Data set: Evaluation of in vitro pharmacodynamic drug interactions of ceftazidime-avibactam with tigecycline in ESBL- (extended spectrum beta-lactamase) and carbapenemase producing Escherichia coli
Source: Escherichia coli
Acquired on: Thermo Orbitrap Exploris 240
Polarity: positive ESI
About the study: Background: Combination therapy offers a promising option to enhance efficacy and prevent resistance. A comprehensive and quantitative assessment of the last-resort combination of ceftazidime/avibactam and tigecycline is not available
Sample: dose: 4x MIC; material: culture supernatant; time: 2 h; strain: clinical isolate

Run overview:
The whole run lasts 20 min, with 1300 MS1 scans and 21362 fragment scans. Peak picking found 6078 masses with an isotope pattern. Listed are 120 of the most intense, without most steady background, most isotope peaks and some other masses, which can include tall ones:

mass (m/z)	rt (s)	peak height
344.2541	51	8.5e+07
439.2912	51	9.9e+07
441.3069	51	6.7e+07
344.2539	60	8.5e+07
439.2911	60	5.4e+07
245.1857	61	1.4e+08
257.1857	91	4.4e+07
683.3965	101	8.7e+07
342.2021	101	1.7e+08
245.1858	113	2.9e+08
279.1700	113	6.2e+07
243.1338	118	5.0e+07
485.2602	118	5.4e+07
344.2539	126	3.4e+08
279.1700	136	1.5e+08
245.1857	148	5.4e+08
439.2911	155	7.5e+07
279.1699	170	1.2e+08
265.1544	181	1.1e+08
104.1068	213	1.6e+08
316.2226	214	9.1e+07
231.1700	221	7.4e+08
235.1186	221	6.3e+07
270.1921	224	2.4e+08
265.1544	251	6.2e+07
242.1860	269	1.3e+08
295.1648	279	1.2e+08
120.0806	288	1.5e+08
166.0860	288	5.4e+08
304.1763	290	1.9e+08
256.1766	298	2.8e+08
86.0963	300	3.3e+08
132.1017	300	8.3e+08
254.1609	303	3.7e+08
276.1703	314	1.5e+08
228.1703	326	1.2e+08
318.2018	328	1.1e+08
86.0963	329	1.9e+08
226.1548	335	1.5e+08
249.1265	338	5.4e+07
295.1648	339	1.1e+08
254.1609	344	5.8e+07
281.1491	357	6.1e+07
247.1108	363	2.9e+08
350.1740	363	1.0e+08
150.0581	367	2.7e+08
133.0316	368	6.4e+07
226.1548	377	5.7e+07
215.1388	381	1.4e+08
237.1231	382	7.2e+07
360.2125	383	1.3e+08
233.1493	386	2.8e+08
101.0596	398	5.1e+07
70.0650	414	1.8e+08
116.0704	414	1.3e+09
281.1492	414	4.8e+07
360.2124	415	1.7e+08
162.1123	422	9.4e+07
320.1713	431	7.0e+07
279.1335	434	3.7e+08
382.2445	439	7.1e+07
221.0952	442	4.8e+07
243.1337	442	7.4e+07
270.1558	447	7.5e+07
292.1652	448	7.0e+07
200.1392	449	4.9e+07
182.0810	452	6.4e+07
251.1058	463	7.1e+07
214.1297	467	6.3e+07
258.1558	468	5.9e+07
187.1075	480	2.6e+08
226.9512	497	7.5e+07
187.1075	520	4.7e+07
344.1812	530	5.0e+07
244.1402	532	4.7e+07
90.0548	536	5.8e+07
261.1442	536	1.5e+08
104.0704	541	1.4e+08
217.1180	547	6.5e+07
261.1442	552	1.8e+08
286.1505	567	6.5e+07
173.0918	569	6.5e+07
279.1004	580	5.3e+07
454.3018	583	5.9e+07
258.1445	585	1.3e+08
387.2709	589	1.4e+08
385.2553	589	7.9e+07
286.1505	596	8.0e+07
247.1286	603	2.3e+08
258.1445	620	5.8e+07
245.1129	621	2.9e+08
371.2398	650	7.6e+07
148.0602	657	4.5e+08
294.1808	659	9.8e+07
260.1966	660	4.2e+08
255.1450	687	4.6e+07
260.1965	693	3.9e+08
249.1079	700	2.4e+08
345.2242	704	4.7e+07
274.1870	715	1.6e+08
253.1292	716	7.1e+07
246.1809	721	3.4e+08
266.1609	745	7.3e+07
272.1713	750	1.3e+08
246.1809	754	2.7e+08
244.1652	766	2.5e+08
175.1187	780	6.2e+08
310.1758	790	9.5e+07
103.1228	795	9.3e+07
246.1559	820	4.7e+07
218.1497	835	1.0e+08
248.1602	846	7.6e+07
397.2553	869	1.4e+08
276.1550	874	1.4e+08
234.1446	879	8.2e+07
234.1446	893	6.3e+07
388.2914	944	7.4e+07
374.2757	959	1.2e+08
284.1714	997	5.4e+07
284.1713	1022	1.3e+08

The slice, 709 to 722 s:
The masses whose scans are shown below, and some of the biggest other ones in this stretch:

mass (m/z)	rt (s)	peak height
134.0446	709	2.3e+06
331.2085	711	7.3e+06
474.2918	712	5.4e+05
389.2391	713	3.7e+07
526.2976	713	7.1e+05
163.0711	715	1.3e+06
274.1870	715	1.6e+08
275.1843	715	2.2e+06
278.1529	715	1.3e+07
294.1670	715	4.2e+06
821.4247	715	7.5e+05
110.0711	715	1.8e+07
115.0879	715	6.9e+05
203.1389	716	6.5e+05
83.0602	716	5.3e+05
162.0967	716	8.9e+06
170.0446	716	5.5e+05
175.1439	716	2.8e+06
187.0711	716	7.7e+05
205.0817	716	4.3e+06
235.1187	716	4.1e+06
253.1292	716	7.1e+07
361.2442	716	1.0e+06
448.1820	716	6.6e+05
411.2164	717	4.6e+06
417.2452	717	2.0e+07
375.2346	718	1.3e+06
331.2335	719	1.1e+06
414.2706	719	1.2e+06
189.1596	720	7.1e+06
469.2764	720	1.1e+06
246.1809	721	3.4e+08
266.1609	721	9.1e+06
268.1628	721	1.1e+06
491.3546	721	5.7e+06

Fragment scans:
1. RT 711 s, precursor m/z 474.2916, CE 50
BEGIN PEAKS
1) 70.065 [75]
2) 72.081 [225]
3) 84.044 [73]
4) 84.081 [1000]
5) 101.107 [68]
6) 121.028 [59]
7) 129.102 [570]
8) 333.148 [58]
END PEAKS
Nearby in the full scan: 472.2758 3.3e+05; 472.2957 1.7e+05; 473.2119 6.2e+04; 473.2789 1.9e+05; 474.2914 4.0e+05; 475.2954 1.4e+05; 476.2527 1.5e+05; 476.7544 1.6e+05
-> Likely formula C21H39N5O7 ([M+H]+, ion C21H40N5O7+). Confidence 0.96.
Annotated peaks:
  70.065 C4H8N+
  72.081 C4H10N+
  84.044 C4H6NO+
  84.081 C5H10N+
  101.107 C5H13N2+
  121.028 C7H5O2+
  129.102 C6H13N2O+

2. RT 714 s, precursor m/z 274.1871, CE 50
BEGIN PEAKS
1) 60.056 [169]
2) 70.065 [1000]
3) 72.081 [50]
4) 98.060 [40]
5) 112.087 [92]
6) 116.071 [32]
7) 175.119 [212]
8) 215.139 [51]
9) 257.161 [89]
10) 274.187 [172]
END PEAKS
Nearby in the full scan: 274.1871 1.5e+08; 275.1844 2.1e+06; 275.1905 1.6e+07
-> Likely formula C11H23N5O3 ([M+H]+, ion C11H24N5O3+). Confidence 1.00. Likely class: Carboxylic acids and derivatives.
Annotated peaks:
  70.065 C4H8N+
  72.081 C4H10N+
  112.087 C5H10N3+ loss of C6H14N2O3
  175.119 C6H15N4O2+ loss of C5H9NO
  215.139 C10H19N2O3+ loss of CH5N3
  257.161 C11H21N4O3+ loss of NH3
  274.187 precursor
Candidates for C11H23N5O3 [M+H]+, with the chance of each:
  Arg-Val, CC(C)C(NC(=O)C(N)CCCNC(=N)N)C(=O)O (16%)
  not listed (84%)

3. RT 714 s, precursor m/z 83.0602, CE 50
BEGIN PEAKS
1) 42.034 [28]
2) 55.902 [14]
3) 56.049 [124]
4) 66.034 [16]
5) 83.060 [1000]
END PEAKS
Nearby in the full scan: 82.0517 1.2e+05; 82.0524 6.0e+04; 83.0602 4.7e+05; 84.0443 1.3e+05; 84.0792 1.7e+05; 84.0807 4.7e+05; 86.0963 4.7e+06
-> Likely formula C4H6N2 ([M+H]+, ion C4H7N2+). Confidence 0.92. Likely class: Azoles.
Annotated peaks:
  42.034 C2H4N+ loss of C2H3N
  56.049 C3H6N+ loss of HCN
  66.034 C4H4N+ loss of NH3
  83.060 precursor
Candidates for C4H6N2 [M+H]+, with the chance of each:
  1-Methylimidazole, Cn1ccnc1 (24%)
  Fomepizole, Cc1cn[nH]c1 (4%)
  not listed (72%)

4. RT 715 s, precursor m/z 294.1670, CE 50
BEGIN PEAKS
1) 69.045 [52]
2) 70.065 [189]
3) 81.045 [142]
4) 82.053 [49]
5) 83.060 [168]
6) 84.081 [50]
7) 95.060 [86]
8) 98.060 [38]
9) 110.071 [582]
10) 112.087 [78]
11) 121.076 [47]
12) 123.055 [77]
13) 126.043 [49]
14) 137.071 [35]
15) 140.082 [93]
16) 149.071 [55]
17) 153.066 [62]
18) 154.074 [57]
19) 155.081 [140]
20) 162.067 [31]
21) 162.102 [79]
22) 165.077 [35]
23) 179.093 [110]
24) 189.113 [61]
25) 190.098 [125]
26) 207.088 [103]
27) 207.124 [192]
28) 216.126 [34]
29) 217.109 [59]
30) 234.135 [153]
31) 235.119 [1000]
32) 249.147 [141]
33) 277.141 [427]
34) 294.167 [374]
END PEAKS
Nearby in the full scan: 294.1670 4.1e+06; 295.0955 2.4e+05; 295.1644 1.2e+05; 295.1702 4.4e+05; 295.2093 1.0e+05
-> Likely formula C12H19N7O2 ([M+H]+, ion C12H20N7O2+). Confidence 0.96. Likely class: Carboxylic acids and derivatives.
Annotated peaks:
  69.045 C3H5N2+
  70.065 C4H8N+
  81.045 C4H5N2+
  83.060 C4H7N2+
  84.081 C5H10N+
  95.060 C5H7N2+ loss of C7H13N5O2
  110.071 C5H8N3+ loss of C7H12N4O2
  112.087 C5H10N3+ loss of C7H10N4O2
  121.076 C7H9N2+ loss of C5H11N5O2
  123.055 C6H7N2O+ loss of C6H13N5O
  140.082 C6H10N3O+ loss of C6H10N4O
  149.071 C8H9N2O+ loss of C4H11N5O
  153.066 C7H9N2O2+ loss of C5H11N5
  155.081 C7H11N2O2+ loss of C5H9N5
  162.102 C9H12N3+ loss of C3H8N4O2
  179.093 C8H11N4O+ loss of C4H9N3O
  189.113 C10H13N4+ loss of C2H7N3O2
  190.098 C10H12N3O+ loss of C2H8N4O
  207.088 C9H11N4O2+ loss of C3H9N3
  207.124 C10H15N4O+ loss of C2H5N3O
  217.109 C11H13N4O+ loss of CH7N3O
  234.135 C11H16N5O+ loss of CH4N2O
  235.119 C11H15N4O2+ loss of CH5N3
  277.141 C12H17N6O2+ loss of NH3
  294.167 precursor

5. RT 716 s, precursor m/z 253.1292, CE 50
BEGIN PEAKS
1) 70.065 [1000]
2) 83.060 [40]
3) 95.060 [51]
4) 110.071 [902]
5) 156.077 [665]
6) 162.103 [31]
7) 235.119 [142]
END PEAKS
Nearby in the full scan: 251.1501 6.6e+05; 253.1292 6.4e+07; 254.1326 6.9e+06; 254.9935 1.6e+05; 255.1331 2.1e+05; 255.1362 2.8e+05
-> Composition C11H17N4O3+; not identified further. Confidence 1.00. Likely class: Carboxylic acids and derivatives.
Annotated peaks:
  70.065 C4H8N+ loss of C7H9N3O3
  83.060 C4H7N2+ loss of C7H10N2O3
  95.060 C5H7N2+ loss of C6H10N2O3
  110.071 C5H8N3+ loss of C6H9NO3
  156.077 C6H10N3O2+ loss of C5H7NO
  235.119 C11H15N4O2+ loss of H2O

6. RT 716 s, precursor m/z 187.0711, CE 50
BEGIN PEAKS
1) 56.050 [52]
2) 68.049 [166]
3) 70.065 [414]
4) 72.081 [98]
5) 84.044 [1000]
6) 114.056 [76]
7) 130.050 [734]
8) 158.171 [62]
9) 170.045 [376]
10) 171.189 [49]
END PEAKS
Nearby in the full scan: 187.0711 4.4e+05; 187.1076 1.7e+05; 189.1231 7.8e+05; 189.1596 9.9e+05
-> Composition C7H11N2O4+; not identified further. Confidence 0.99. Likely class: Carboxylic acids and derivatives.
Annotated peaks:
  56.050 C3H6N+ loss of C4H5NO4
  68.049 C4H6N+ loss of C3H5NO4
  70.065 C4H8N+ loss of C3H3NO4
  72.081 C4H10N+ loss of C3HNO4
  84.044 C4H6NO+ loss of C3H5NO3
  114.056 C5H8NO2+ loss of C2H3NO2
  130.050 C5H8NO3+ loss of C2H3NO
  170.045 C7H8NO4+ loss of NH3
Candidates, with the chance of each:
  glycyl-glutamate, NCC(=O)NC(CCC(=O)O)C(=O)O as [M+H-H2O]+ (13%)
  NCC(=O)N1C(=O)CCC1C(=O)O as [M+H]+ (in silico) (13%)
  not listed (74%)

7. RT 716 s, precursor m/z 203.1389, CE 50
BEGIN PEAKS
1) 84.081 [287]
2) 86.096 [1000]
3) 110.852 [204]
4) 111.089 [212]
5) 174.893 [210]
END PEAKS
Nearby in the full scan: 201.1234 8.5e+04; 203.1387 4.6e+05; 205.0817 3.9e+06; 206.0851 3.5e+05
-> Likely formula C9H18N2O3 ([M+H]+, ion C9H19N2O3+). Confidence 0.72. Likely class: Carboxylic acids and derivatives.
Annotated peaks:
  84.081 C5H10N+ loss of C4H9NO3
  86.096 C5H12N+ loss of C4H7NO3
Candidates for C9H18N2O3 [M+H]+, with the chance of each:
  Leu-ala, CC(C)CC(N)C(=O)NC(C)C(=O)O (15%)
  Ala-Ile, CCC(C)C(NC(=O)C(C)N)C(=O)O (5%)
  H-ile-ala-oh, CCC(C)C(N)C(=O)NC(C)C(=O)O (4%)
  Ala-Leu, CC(C)CC(NC(=O)C(C)N)C(=O)O (4%)
  not listed (72%)

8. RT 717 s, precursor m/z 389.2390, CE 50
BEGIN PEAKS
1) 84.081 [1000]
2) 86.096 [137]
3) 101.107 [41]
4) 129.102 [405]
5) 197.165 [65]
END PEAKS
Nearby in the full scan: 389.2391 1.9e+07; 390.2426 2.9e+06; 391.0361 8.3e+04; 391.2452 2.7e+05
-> [M+H]+ of C17H32N4O6; a weak lead is Lys-Ile-Glu, CCC(C)C(NC(=O)C(N)CCCCN)C(=O)NC(CCC(=O)O)C(=O)O or something close to it. Confidence 0.51. Likely class: Polypeptides.
Annotated peaks:
  84.081 C5H10N+
  86.096 C5H12N+
  101.107 C5H13N2+
  129.102 C6H13N2O+
  197.165 C11H21N2O+ loss of C6H12N2O5
Candidates for C17H32N4O6 [M+H]+, with the chance of each:
  Lys-Ile-Glu, CCC(C)C(NC(=O)C(N)CCCCN)C(=O)NC(CCC(=O)O)C(=O)O (30%)
  Lys-Leu-Glu, CC(C)CC(NC(=O)C(N)CCCCN)C(=O)NC(CCC(=O)O)C(=O)O (11%)
  not listed (59%)

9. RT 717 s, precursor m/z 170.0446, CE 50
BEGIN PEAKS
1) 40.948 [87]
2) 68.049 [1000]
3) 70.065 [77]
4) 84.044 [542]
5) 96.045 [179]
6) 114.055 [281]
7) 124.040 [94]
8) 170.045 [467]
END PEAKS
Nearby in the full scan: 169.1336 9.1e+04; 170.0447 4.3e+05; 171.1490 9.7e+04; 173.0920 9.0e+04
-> Composition C7H8NO4+; not identified further. Possibly formed in the source. Confidence 0.99.
Annotated peaks:
  68.049 C4H6N+ loss of C3H2O4
  70.065 C4H8N+ loss of C3O4
  84.044 C4H6NO+ loss of C3H2O3
  96.045 C5H6NO+ loss of C2H2O3
  114.055 C5H8NO2+ loss of C2O2
  124.040 C6H6NO2+ loss of CH2O2
  170.045 precursor

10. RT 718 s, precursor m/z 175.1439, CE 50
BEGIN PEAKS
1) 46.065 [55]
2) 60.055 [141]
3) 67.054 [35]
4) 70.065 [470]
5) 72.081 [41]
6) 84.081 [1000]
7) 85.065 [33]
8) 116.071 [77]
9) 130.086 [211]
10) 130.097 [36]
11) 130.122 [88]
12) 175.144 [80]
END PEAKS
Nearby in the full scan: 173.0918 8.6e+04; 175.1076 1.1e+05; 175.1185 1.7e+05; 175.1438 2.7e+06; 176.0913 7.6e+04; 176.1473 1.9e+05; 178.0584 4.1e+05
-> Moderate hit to N6,N6-Dimethyllysine, C(=O)(O)C(N)CCCCN(C)C; C8H18N2O2 as [M+H]+. The formula is firmer than the structure. Compound class: Carboxylic acids and derivatives.
Annotated peaks:
  46.065 C2H8N+ loss of C6H11NO2
  67.054 C5H7+
  84.081 C5H10N+ loss of C3H9NO2
  85.065 C5H9O+ loss of C3H10N2O
  130.086 C6H12NO2+ loss of C2H7N
  130.122 C7H16NO+ loss of CH3NO
  175.144 precursor

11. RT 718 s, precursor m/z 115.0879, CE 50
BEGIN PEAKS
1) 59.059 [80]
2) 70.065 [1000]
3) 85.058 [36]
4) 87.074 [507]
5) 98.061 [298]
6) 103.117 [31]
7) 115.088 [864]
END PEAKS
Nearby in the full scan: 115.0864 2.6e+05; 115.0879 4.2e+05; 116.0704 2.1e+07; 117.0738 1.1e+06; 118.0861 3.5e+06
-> Mass differences fit NH3 to 98.061. Small ions: 70.065 C4H8N+. Often a marker: 70.065 (proline immonium); isomers are possible.

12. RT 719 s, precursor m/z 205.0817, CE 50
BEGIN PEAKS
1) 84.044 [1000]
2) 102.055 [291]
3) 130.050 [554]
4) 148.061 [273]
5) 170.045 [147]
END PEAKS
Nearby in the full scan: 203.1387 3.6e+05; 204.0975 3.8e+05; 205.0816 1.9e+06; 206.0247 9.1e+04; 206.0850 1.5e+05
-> [M+H]+ of C7H12N2O5; a weak lead is glycyl-glutamate, NCC(=O)NC(CCC(=O)O)C(=O)O or something close to it. Confidence 0.69. Likely class: Carboxylic acids and derivatives.
Annotated peaks:
  84.044 C4H6NO+ loss of C3H7NO4
  102.055 C4H8NO2+ loss of C3H5NO3
  130.050 C5H8NO3+ loss of C2H5NO2
  148.061 C5H10NO4+ loss of C2H3NO
  170.045 C7H8NO4+ loss of H2O + NH3

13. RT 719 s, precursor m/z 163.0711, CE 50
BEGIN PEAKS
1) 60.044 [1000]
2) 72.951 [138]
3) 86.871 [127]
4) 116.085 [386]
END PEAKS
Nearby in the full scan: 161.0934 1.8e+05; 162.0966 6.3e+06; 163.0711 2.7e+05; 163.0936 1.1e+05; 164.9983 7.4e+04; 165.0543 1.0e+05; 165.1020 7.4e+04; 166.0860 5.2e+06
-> Likely formula C5H10N2O4 ([M+H]+, ion C5H11N2O4+). Confidence 0.72.
Annotated peaks:
  60.044 C2H6NO+ loss of C3H5NO3
Candidates for C5H10N2O4 [M+H]+, with the chance of each:
  Glycyl-serine, NCC(=O)NC(CO)C(=O)O (8%)
  Serylglycine, NC(CO)C(=O)NCC(=O)O (6%)
  COC(=O)C(O)CNCN=O (in silico) (4%)
  not listed (82%)

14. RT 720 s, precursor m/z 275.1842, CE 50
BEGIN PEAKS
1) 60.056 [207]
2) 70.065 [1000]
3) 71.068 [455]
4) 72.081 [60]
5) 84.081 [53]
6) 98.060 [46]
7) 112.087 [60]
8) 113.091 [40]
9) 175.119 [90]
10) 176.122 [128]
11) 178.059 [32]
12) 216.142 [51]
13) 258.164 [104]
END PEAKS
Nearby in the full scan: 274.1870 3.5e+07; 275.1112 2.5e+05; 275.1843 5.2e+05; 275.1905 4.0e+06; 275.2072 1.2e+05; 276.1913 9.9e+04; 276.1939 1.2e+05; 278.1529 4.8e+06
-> Small ions: 112.087 C5H10N3+, 84.081 C5H10N+, 72.081 C4H10N+, 70.065 C4H8N+. Often a marker: 70.065 (proline immonium); isomers are possible. The spectrum may be mixed.

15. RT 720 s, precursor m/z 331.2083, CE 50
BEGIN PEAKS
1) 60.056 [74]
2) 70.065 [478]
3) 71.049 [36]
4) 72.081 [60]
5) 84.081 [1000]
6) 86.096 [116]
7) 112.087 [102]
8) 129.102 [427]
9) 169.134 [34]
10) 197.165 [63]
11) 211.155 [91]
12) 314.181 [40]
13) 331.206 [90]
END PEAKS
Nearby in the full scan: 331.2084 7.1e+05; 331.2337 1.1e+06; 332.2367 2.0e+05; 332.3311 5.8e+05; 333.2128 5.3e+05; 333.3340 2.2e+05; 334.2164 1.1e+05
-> Likely formula C13H26N6O4 ([M+H]+, ion C13H27N6O4+). Confidence 0.82. The spectrum may be mixed.
Annotated peaks:
  70.065 C4H8N+
  72.081 C4H10N+
  84.081 C5H10N+
  86.096 C5H12N+
  112.087 C5H10N3+
  129.102 C6H13N2O+
  197.165 C11H21N2O+ loss of C2H6N4O3
  211.155 C10H19N4O+ loss of C3H8N2O3
  314.181 C13H24N5O4+ loss of NH3
  331.206 precursor
Candidates for C13H26N6O4 [M+H]+, with the chance of each:
  Arg-Val-Gly, CC(C)C(NC(=O)C(N)CCCN=C(N)N)C(=O)NCC(=O)O (10%)
  not listed (90%)

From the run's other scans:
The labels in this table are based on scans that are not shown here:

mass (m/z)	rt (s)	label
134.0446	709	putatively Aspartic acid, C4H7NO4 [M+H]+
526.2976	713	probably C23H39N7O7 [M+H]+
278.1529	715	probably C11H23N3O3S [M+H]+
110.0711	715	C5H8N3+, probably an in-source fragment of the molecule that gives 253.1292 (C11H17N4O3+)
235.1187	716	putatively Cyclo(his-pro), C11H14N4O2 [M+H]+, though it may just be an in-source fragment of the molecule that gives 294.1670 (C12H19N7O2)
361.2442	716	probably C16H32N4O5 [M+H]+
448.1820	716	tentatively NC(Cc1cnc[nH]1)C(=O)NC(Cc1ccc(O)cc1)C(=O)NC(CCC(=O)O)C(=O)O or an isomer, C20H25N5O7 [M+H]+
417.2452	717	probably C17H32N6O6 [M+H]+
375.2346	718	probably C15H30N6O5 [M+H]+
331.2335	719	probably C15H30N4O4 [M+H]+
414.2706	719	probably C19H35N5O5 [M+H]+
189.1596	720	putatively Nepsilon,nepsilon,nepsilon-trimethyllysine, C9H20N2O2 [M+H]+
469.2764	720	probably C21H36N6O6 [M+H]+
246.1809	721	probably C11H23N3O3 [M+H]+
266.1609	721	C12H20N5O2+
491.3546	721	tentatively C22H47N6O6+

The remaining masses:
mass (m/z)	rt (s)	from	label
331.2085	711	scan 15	probably C13H26N6O4 [M+H]+ (the spectrum may be mixed)
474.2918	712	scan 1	probably C21H39N5O7 [M+H]+
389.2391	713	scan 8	tentatively Lys-Ile-Glu or an isomer, C17H32N4O6 [M+H]+
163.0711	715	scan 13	probably C5H10N2O4 [M+H]+
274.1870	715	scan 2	probably C11H23N5O3 [M+H]+
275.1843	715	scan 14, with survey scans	probably an isotope peak of 274.1870
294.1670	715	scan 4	probably C12H19N7O2 [M+H]+
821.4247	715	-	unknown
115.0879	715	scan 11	unknown
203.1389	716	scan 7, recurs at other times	probably C9H18N2O3 [M+H]+ (perhaps background, or a peak's tail)
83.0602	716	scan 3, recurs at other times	probably C4H6N2 [M+H]+ (perhaps background, or a peak's tail)
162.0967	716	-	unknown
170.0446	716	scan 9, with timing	C7H8NO4+, probably an in-source fragment of the molecule that gives 205.0817 (tentatively glycyl-glutamate or an isomer)
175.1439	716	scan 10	tentatively N6,N6-Dimethyllysine or an isomer, C8H18N2O2 [M+H]+
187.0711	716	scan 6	C7H11N2O4+
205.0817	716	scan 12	tentatively glycyl-glutamate or an isomer, C7H12N2O5 [M+H]+
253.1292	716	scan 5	C11H17N4O3+
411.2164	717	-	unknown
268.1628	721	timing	probably [M+Na]+ of the molecule that gives 246.1809 (C11H23N3O3)

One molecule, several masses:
- At 716 s, 2 masses probably come from one molecule, tentatively glycyl-glutamate or an isomer (C7H12N2O5): 205.0817 [M+H]+ and 170.0446 fragment.
- At 721 s, 2 masses probably come from one molecule, C11H23N3O3: 246.1809 [M+H]+ and 268.1628 [M+Na]+.